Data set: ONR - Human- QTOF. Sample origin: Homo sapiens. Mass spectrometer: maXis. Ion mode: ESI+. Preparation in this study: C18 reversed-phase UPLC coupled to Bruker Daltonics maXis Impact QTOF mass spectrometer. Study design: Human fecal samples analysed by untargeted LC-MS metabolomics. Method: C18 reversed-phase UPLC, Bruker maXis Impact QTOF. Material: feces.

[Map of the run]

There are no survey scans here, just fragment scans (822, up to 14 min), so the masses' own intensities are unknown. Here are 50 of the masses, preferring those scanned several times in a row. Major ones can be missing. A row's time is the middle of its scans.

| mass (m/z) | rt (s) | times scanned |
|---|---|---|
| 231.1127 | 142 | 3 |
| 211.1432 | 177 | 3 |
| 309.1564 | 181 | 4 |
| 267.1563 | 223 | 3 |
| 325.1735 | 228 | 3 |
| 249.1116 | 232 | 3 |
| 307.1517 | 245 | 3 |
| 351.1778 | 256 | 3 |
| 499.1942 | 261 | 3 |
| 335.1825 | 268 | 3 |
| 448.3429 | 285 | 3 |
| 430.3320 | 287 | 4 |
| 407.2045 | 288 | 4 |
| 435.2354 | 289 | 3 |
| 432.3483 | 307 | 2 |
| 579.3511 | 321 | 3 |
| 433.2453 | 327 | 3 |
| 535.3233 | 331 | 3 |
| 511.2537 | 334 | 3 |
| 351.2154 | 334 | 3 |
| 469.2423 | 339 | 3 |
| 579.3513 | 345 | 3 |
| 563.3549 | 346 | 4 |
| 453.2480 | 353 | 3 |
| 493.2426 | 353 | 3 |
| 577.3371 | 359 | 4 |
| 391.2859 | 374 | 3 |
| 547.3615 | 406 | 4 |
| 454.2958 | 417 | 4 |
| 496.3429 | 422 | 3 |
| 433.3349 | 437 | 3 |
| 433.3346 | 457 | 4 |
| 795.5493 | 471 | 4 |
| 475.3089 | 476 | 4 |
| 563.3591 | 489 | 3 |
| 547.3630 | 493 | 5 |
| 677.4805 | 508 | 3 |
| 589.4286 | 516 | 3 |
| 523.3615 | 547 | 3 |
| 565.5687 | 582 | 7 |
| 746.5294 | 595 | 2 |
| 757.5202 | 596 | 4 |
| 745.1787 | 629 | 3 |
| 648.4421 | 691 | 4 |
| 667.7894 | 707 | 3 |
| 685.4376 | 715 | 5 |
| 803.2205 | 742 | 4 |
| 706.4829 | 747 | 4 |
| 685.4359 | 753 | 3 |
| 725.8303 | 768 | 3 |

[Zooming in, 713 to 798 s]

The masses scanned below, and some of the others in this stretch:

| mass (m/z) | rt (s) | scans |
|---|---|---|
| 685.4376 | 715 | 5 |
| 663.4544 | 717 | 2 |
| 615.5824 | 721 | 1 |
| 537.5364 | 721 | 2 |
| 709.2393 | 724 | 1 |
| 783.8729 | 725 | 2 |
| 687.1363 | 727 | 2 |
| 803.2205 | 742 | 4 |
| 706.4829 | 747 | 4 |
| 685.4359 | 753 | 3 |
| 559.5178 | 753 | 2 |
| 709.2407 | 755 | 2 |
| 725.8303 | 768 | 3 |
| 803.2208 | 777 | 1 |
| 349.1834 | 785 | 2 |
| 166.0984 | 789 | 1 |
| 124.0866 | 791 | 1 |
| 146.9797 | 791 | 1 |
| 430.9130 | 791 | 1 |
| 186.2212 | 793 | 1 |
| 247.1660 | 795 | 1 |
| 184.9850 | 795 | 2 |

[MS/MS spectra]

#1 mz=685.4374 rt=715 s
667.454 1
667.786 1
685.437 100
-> Composition C42H63NaO4P+; not identified further. This ion alone may not settle the call.

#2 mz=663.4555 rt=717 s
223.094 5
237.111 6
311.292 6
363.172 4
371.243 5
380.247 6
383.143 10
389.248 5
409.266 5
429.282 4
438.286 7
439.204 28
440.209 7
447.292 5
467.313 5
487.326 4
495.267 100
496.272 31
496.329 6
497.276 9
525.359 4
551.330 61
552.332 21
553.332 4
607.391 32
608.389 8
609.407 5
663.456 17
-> Tentative: Tris(2,4-di-tert-butylphenyl)phosphate (C42H63O4P, [M+H]+), c1(C(C)(C)C)ccc(OP(=O)(Oc2ccc(C(C)(C)C)cc2C(C)(C)C)Oc2ccc(C(C)(C)C)cc2C(C)(C)C)c(C(C)(C)C)c1, or a close isomer.
Peak assignments:
  383.143 = C22H24O4P+
  439.204 = C26H32O4P+
  495.267 = C30H40O4P+
  551.330 = C34H48O4P+
  607.391 = C38H56O4P+ loss of C4H8
  663.456 = C42H64O4P+ (precursor)

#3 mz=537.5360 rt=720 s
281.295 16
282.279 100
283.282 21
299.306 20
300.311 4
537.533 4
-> [M+H]+ of C34H68N2O2; a weak lead is N-[2-(hexadecanoylamino)ethyl]hexadecanamide, CCCCCCCCCCCCCCCC(=O)NCCNC(=O)CCCCCCCCCCCCCCC or something close to it. Confidence 0.68.
Peak assignments:
  281.295 = C18H37N2+
  282.279 = C18H36NO+
  299.306 = C18H39N2O+
  537.533 = C34H69N2O2+ (precursor)

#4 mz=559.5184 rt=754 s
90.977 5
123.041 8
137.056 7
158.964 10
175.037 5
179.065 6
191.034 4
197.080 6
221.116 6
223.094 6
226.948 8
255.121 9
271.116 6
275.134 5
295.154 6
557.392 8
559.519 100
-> Likely inorganic or metal-containing ion. A better scan would help confirm this. Confidence 0.67.

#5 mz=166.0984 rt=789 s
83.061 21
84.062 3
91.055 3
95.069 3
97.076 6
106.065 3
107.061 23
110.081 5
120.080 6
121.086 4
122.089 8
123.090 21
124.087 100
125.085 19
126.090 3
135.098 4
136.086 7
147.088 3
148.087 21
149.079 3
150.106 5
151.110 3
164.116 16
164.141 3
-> C8H12N3O+; most likely C8H11N3O as [M+H]+. No structure assigned. Confidence 0.86.
Peak assignments:
  83.061 = C4H7N2+ loss of C4H5NO
  97.076 = C5H9N2+ loss of C3H3NO
  107.061 = C6H7N2+ loss of C2H5NO
  124.087 = C6H10N3+ loss of C2H2O
  136.086 = C7H10N3+ loss of CH2O
  148.087 = C8H10N3+ loss of H2O

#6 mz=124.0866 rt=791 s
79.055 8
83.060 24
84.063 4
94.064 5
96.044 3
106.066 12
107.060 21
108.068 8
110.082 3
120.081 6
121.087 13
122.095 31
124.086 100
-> Composition C6H10N3+; not identified further.

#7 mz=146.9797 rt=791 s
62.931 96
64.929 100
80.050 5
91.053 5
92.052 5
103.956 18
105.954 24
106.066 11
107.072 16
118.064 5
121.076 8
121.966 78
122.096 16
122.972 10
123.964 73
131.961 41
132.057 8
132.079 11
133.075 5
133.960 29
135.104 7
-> Likely inorganic or metal-containing ion. Confidence 0.80.

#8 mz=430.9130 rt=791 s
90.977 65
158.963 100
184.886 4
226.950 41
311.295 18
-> Likely salt cluster ion. Confidence 0.80.

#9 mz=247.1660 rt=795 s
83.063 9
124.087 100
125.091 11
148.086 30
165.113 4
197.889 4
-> Ion formula probably C12H19N6+. Confidence 0.74.
Peak assignments:
  124.087 = C6H10N3+
  148.086 = C8H10N3+ loss of C4H9N3
  165.113 = C8H13N4+ loss of C4H6N2

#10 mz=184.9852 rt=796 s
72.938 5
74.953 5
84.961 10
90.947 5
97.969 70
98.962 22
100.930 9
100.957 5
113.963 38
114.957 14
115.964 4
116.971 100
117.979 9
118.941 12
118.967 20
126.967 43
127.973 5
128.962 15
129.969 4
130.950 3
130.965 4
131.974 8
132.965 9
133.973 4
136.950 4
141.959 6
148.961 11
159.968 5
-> Likely inorganic or metal-containing ion. Confidence 0.80.

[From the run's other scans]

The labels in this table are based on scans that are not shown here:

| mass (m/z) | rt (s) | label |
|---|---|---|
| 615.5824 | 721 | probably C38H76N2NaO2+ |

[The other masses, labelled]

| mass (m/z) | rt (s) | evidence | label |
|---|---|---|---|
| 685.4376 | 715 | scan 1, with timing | probably [M+Na]+ of the molecule that gives 663.4544 (tentatively Tris(2,4-di-tert-butylphenyl)phosphate or an isomer), usually a lab contaminant |
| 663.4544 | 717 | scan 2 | tentatively Tris(2,4-di-tert-butylphenyl)phosphate or an isomer, C42H63O4P [M+H]+, usually a lab contaminant |
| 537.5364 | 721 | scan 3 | tentatively N-[2-(hexadecanoylamino)ethyl]hexadecanamide or an isomer, C34H68N2O2 [M+H]+, usually a lab contaminant |
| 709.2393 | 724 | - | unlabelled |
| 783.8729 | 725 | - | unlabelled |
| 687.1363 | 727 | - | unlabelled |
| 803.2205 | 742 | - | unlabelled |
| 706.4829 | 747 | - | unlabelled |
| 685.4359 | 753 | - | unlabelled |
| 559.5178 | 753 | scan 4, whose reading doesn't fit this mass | unlabelled |
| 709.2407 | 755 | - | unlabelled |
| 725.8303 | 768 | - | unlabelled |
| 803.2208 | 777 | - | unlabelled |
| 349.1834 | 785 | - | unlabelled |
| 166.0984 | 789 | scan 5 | probably C8H11N3O [M+H]+ |
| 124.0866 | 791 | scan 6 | probably C6H10N3+ |
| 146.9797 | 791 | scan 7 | probably an inorganic or metal-containing ion |
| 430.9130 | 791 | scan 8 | probably a salt cluster ion |
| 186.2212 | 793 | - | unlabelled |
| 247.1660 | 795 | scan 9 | tentatively C12H19N6+ |
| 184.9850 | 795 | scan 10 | probably an inorganic or metal-containing ion |

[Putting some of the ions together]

- At 717 s, 2 masses probably come from one molecule, tentatively Tris(2,4-di-tert-butylphenyl)phosphate or an isomer (C42H63O4P), usually a lab contaminant: 663.4544 [M+H]+ and 685.4376 [M+Na]+.